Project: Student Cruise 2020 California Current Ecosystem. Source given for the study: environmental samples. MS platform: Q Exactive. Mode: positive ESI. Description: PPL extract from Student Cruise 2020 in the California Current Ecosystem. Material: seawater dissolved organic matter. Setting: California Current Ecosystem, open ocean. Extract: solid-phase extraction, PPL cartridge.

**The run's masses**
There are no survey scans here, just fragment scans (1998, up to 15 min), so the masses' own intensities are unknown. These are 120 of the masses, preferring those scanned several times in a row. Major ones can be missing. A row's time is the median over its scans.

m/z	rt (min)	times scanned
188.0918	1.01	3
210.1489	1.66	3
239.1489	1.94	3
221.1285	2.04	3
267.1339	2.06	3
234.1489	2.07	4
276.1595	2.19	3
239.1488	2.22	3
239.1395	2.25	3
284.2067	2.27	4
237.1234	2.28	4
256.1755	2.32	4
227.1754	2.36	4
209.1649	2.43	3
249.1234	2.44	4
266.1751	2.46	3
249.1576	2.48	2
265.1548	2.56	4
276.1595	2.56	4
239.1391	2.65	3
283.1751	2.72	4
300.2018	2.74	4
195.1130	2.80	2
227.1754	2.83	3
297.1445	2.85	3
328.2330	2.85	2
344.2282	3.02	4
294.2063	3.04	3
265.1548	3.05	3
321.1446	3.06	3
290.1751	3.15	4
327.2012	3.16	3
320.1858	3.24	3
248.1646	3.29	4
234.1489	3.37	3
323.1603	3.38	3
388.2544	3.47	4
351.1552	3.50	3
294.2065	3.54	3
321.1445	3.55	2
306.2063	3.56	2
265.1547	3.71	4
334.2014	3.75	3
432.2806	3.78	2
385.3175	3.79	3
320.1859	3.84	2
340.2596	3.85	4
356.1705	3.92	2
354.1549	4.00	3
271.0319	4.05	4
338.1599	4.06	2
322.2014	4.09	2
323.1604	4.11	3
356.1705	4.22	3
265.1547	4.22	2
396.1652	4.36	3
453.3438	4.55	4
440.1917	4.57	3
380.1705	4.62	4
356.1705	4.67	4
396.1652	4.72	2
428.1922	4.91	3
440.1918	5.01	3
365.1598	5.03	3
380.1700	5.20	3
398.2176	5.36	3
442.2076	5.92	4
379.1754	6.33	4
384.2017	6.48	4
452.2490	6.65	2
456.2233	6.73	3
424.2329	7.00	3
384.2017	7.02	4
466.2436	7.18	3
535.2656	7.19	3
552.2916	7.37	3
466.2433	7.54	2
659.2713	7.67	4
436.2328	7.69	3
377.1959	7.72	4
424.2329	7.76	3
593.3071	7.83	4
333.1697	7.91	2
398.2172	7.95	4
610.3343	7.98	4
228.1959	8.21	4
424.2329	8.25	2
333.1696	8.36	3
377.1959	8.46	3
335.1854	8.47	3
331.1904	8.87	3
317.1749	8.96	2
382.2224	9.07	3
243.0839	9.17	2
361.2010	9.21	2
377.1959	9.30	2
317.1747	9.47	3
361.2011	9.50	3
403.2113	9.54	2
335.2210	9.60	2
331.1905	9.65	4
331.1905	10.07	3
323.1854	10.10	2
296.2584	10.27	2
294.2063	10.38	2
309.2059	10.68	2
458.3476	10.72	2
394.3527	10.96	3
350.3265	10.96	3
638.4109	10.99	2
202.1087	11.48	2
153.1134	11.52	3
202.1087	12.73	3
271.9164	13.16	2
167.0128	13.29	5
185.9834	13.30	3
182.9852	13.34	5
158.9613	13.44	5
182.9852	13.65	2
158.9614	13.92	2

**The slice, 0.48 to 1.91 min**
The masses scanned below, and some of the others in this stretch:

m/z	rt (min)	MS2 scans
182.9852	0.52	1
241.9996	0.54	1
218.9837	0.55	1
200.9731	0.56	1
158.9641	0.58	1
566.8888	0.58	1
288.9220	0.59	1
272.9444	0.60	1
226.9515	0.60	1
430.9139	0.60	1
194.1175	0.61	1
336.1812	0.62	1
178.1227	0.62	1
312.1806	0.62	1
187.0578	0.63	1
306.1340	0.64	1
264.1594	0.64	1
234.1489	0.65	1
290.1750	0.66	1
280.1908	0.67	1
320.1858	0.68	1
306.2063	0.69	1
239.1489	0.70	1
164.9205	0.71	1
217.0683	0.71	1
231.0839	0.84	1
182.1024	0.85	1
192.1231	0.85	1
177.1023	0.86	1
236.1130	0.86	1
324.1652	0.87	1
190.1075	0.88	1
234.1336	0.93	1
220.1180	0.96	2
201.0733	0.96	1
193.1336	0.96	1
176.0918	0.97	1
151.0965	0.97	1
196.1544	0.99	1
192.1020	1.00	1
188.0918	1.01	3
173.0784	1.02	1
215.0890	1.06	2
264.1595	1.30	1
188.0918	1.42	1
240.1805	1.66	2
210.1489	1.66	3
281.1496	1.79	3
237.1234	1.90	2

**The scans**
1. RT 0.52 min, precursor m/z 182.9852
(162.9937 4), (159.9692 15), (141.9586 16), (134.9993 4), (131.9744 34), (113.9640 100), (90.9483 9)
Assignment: Reads as inorganic or metal-containing ion.

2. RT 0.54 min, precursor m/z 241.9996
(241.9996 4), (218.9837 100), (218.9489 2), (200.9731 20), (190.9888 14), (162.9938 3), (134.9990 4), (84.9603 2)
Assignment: Reads as inorganic or metal-containing ion.

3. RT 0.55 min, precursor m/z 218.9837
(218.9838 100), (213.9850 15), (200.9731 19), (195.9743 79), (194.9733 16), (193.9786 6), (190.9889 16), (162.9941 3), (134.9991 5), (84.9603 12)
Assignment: Reads as inorganic or metal-containing ion.

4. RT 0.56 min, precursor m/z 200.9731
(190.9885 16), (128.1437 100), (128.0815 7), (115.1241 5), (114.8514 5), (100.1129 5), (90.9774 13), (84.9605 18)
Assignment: Likely calcium adduct ion: CaC8H3NO3+. A better scan would help confirm this.

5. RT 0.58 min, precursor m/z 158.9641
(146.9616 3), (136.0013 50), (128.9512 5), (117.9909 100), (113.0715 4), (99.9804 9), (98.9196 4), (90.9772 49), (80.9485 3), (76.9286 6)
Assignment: Reads as salt cluster ion. A better scan would help confirm this.

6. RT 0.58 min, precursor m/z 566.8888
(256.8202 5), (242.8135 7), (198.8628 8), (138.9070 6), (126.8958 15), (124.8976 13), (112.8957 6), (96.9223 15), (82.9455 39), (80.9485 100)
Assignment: Reads as salt cluster ion.

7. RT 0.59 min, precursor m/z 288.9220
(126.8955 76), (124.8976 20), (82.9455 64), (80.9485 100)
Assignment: Reads as inorganic or metal-containing ion.

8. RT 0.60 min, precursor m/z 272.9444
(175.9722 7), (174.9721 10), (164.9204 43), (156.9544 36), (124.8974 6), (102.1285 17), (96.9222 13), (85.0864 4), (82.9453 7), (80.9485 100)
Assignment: Reads as inorganic or metal-containing ion.

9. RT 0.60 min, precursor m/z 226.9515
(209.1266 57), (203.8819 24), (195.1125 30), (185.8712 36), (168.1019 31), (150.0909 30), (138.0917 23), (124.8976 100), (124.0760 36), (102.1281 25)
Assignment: Reads as salt cluster ion. A better scan would help confirm this.

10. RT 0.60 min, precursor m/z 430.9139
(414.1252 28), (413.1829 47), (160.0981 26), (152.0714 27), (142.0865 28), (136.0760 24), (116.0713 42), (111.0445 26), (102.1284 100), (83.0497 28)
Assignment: Reads as salt cluster ion. A better scan would help confirm this.

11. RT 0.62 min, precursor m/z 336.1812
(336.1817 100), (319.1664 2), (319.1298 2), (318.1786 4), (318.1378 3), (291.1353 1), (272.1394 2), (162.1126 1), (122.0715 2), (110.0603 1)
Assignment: Tentative composition C18H26NO5+. A better scan would help confirm this.
Peak formulas, by exact mass: 110.0603 = C6H8NO+; 162.1126 = C7H16NO3+; 336.1817 = C18H26NO5+ precursor

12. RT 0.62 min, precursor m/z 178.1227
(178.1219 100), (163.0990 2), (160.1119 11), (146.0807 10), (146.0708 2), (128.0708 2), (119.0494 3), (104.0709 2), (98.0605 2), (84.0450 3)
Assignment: Likely formula C11H15NO ([M+H]+, ion C11H16NO+).
Peak formulas, by exact mass: 84.0450 = C4H6NO+ (loss of C7H10); 98.0605 = C5H8NO+ (loss of C6H8); 119.0494 = C8H7O+ (loss of C3H9N); 160.1119 = C11H14N+ (loss of H2O); 163.0990 = C10H13NO+•; 178.1219 = C11H16NO+ precursor

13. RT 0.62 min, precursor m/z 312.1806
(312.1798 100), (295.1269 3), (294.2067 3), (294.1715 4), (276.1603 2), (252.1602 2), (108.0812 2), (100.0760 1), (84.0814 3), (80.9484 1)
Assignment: Composition C16H26NO5+; not identified further.
Peak formulas, by exact mass: 84.0814 = C5H10N+; 100.0760 = C5H10NO+; 108.0812 = C7H10N+; 252.1602 = C14H22NO3+ (loss of C2H4O2); 276.1603 = C16H22NO3+ (loss of 2 H2O); 294.1715 = C16H24NO4+ (loss of H2O); 312.1798 = C16H26NO5+ precursor

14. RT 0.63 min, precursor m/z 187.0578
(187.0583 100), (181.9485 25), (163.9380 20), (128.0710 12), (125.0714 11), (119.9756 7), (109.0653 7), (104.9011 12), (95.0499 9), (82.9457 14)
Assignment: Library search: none. No confident formula.

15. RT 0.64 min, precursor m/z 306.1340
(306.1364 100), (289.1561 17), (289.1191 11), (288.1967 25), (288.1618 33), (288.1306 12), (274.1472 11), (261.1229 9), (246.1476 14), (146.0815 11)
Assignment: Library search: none. No confident formula. Fragments with one fitting formula: 146.0815 C6H12NO3+.

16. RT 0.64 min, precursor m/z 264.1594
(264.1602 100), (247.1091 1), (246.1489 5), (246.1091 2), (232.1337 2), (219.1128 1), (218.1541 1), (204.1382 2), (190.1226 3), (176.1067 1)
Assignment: Likely formula C15H21NO3 ([M+H]+, ion C15H22NO3+).
Peak formulas, by exact mass: 176.1067 = C11H14NO+ (loss of C4H8O2); 190.1226 = C12H16NO+ (loss of C3H6O2); 204.1382 = C13H18NO+ (loss of C2H4O2); 218.1541 = C14H20NO+ (loss of CH2O2); 232.1337 = C14H18NO2+ (loss of CH4O); 246.1489 = C15H20NO2+ (loss of H2O); 264.1602 = C15H22NO3+ precursor

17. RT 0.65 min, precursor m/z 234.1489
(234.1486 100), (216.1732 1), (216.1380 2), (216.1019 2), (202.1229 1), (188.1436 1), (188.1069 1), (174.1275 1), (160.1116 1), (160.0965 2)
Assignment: Composition C14H20NO2+; not identified further.
Peak formulas, by exact mass: 160.1116 = C11H14N+ (loss of C3H6O2); 174.1275 = C12H16N+ (loss of C2H4O2); 188.1069 = C12H14NO+ (loss of C2H6O); 188.1436 = C13H18N+ (loss of CH2O2); 202.1229 = C13H16NO+ (loss of CH4O); 216.1380 = C14H18NO+ (loss of H2O); 234.1486 = C14H20NO2+ precursor

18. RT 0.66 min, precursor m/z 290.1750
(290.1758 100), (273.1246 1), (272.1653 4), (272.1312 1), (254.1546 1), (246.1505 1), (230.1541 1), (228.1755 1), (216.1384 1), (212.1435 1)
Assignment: Composition C17H24NO3+; not identified further.
Peak formulas, by exact mass: 212.1435 = C15H18N+ (loss of C2H6O3); 216.1384 = C14H18NO+ (loss of C3H6O2); 228.1755 = C16H22N+ (loss of CH2O3); 230.1541 = C15H20NO+ (loss of C2H4O2); 246.1505 = C15H20NO2+ (loss of C2H4O); 254.1546 = C17H20NO+ (loss of 2 H2O); 272.1653 = C17H22NO2+ (loss of H2O); 290.1758 = C17H24NO3+ precursor

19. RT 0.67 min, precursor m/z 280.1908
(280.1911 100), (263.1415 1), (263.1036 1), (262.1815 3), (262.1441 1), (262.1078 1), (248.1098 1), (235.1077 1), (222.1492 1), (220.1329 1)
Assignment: Tentative composition C16H26NO3+.
Peak formulas, by exact mass: 220.1329 = C13H18NO2+ (loss of C3H8O); 222.1492 = C13H20NO2+ (loss of C3H6O); 262.1815 = C16H24NO2+ (loss of H2O); 280.1911 = C16H26NO3+ precursor
Candidates for C16H25NO3 [M+H]+, with the chance of each: CC1CC(O)C2(CCCN3CCCC32)C2CC(=O)OC12, p=0.11; CC1CC2(O)C(=O)CC(C1O)C21CCCN2CCCC21, p=0.03; not listed, p=0.86

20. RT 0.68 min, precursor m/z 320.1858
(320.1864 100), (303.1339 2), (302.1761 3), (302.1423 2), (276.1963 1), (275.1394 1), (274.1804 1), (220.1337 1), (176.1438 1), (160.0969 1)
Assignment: Likely formula C18H25NO4 ([M+H]+, ion C18H26NO4+).
Peak formulas, by exact mass: 160.0969 = C7H14NO3+; 176.1438 = C12H18N+; 220.1337 = C13H18NO2+; 274.1804 = C17H24NO2+ (loss of CH2O2); 276.1963 = C17H26NO2+ (loss of CO2); 302.1761 = C18H24NO3+ (loss of H2O); 320.1864 = C18H26NO4+ precursor
Candidates for C18H25NO4 [M+H]+, with the chance of each: CC1=CC2(CCCCN3C(C4CC(C)C(=O)O4)CCC32)OC1=O, p=0.13; COc1ccc(N(C)C(=O)CC2(CC(=O)O)CCCCC2)cc1, p=0.10; not listed, p=0.77

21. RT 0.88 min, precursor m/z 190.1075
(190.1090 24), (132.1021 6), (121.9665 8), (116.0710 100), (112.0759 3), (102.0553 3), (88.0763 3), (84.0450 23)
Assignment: Composition C8H16NO4+; not identified further.
Peak formulas, by exact mass: 84.0450 = C4H6NO+; 116.0710 = C5H10NO2+ (loss of C3H6O2); 132.1021 = C6H14NO2+ (loss of C2H2O2); 190.1090 = C8H16NO4+ precursor

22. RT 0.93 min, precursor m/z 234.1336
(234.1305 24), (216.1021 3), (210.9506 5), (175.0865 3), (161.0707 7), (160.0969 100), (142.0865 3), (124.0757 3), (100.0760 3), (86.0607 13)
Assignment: Likely formula C10H19NO5 ([M+H]+, ion C10H20NO5+).
Peak formulas, by exact mass: 86.0607 = C4H8NO+; 160.0969 = C7H14NO3+ (loss of C3H6O2)

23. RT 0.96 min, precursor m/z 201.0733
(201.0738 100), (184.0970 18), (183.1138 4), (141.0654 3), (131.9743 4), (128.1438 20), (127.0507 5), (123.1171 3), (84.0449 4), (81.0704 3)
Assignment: Tentative composition C7H14NaO5+. A better scan would help confirm this.

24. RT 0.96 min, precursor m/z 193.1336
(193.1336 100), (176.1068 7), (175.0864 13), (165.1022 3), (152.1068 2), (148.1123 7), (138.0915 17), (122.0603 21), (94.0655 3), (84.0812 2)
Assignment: Composition C11H17N2O+; not identified further.
Peak formulas, by exact mass: 84.0812 = C5H10N+; 94.0655 = C6H8N+ (loss of C5H9NO); 122.0603 = C7H8NO+ (loss of C4H9N); 138.0915 = C8H12NO+ (loss of C3H5N); 148.1123 = C10H14N+ (loss of CH3NO); 152.1068 = C9H14NO+ (loss of C2H3N); 165.1022 = C9H13N2O+ (loss of C2H4); 176.1068 = C11H14NO+ (loss of NH3); 193.1336 = C11H17N2O+ precursor

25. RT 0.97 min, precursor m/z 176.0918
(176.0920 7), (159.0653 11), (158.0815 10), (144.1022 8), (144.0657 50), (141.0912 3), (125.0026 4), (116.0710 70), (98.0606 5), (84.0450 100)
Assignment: Tentatively dimethyl 2-aminopentanedioate, COC(=O)CCC(N)C(=O)OC (C7H13NO4, [M+H]+). Likely class: Carboxylic acids and derivatives.
Peak formulas, by exact mass: 84.0450 = C4H6NO+ (loss of C3H8O3); 98.0606 = C5H8NO+ (loss of C2H6O3); 116.0710 = C5H10NO2+ (loss of C2H4O2); 144.0657 = C6H10NO3+ (loss of CH4O); 158.0815 = C7H12NO3+ (loss of H2O); 159.0653 = C7H11O4+ (loss of NH3); 176.0920 = C7H14NO4+ precursor
Candidates for C7H13NO4 [M+H]+, with the chance of each: dimethyl 2-aminopentanedioate, COC(=O)CCC(N)C(=O)OC, p=0.70; not listed, p=0.30

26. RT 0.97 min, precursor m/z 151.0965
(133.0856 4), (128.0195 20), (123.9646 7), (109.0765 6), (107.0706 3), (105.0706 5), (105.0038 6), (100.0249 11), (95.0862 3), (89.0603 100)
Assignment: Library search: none. Formula candidates: C6H15O4+, score 0.66. Top candidate: [M+H]+ of C6H14O4. Fragments with one fitting formula: 89.0603 C4H9O2+. Possible markers: 89.0603 (polyethylene glycol unit).

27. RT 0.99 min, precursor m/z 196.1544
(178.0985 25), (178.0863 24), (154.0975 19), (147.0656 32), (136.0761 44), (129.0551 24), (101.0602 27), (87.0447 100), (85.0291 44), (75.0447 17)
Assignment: Likely formula C8H18O4 ([M+NH4]+, ion C8H22NO4+).

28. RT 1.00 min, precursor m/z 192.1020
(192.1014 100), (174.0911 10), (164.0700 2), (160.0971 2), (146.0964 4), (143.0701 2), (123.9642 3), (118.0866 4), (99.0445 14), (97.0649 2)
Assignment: Composition C11H14NO2+; not identified further.
Peak formulas, by exact mass: 97.0649 = C6H9O+ (loss of C5H5NO); 99.0445 = C5H7O2+ (loss of C6H7N); 146.0964 = C10H12N+ (loss of CH2O2); 174.0911 = C11H12NO+ (loss of H2O); 192.1014 = C11H14NO2+ precursor

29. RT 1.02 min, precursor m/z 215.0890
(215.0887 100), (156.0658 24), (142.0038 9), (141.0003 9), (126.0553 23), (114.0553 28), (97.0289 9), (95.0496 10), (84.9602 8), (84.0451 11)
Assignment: Tentative composition C8H16NaO5+. A better scan would help confirm this.

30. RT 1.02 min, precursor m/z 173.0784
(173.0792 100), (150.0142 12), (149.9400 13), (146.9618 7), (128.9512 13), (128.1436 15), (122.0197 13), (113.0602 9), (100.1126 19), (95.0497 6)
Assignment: Tentative composition C6H14NaO4+.

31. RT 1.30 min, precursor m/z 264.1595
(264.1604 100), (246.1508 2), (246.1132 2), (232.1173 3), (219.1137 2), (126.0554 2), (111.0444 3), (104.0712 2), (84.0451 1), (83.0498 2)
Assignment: Tentative composition C15H22NO3+.
Peak formulas, by exact mass: 83.0498 = C5H7O+; 84.0451 = C4H6NO+; 104.0712 = C4H10NO2+; 111.0444 = C6H7O2+; 126.0554 = C6H8NO2+; 264.1604 = C15H22NO3+ precursor

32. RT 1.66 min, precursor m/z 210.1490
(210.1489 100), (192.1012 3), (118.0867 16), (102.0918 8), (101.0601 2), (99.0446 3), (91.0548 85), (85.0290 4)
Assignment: Composition C12H20NO2+; not identified further.
Peak formulas, by exact mass: 85.0290 = C4H5O2+; 91.0548 = C7H7+; 102.0918 = C5H12NO+; 118.0867 = C5H12NO2+ (loss of C7H8); 210.1489 = C12H20NO2+ precursor

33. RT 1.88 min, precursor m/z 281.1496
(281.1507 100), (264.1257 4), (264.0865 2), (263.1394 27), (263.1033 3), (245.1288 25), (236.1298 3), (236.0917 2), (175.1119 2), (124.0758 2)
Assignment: Composition C14H21N2O4+; not identified further.
Peak formulas, by exact mass: 124.0758 = C7H10NO+; 175.1119 = C12H15O+; 236.0917 = C12H14NO4+ (loss of C2H7N); 236.1298 = C13H18NO3+ (loss of CH3NO); 245.1288 = C14H17N2O2+ (loss of 2 H2O); 263.1394 = C14H19N2O3+ (loss of H2O); 281.1507 = C14H21N2O4+ precursor
Candidates for C14H20N2O4 [M+H]+, with the chance of each: NCCCC(NC(Cc1ccccc1)C(=O)O)C(=O)O, p=0.15; 2,5-bis(propylamino)terephthalic acid, CCCNc1cc(C(=O)O)c(NCCC)cc1C(=O)O, p=0.09; not listed, p=0.76

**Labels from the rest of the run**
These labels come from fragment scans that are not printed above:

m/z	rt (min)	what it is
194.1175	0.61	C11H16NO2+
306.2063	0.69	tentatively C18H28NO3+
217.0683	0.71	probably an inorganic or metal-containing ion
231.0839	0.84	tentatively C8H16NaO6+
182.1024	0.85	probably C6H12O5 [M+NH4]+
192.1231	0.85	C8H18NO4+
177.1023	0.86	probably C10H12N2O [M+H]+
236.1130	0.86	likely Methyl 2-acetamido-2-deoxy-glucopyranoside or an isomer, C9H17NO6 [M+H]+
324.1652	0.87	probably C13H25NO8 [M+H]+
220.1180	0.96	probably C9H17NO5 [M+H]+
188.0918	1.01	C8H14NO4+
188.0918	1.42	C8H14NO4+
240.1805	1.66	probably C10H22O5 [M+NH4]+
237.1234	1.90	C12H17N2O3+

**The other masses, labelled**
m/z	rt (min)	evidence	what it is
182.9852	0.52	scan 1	probably an inorganic or metal-containing ion
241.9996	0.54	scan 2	probably an inorganic or metal-containing ion
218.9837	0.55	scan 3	probably an inorganic or metal-containing ion
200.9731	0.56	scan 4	probably a calcium adduct ion
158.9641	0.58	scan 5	probably a salt cluster ion
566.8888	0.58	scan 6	probably a salt cluster ion
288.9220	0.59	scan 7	probably an inorganic or metal-containing ion
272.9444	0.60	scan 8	probably an inorganic or metal-containing ion
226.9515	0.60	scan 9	probably a salt cluster ion
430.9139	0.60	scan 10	probably a salt cluster ion
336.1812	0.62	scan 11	tentatively C18H26NO5+
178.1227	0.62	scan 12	probably C11H15NO [M+H]+
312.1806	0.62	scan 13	C16H26NO5+
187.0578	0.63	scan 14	unassigned
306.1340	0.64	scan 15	unassigned
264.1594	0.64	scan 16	probably C15H21NO3 [M+H]+
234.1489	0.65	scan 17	C14H20NO2+
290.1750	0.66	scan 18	C17H24NO3+
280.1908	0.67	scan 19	tentatively C16H26NO3+
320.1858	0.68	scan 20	probably C18H25NO4 [M+H]+
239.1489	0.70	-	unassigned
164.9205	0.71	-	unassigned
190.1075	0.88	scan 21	C8H16NO4+
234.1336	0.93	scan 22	probably C10H19NO5 [M+H]+
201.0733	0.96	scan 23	tentatively C7H14NaO5+
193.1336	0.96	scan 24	C11H17N2O+
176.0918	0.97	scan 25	tentatively dimethyl 2-aminopentanedioate, C7H13NO4 [M+H]+
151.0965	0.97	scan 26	unassigned
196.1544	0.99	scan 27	probably C8H18O4 [M+NH4]+
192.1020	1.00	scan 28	C11H14NO2+
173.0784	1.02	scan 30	tentatively C6H14NaO4+
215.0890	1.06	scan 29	tentatively C8H16NaO5+
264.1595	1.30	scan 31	tentatively C15H22NO3+
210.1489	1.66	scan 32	C12H20NO2+
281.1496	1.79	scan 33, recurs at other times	C14H21N2O4+ (perhaps background, or a peak's tail)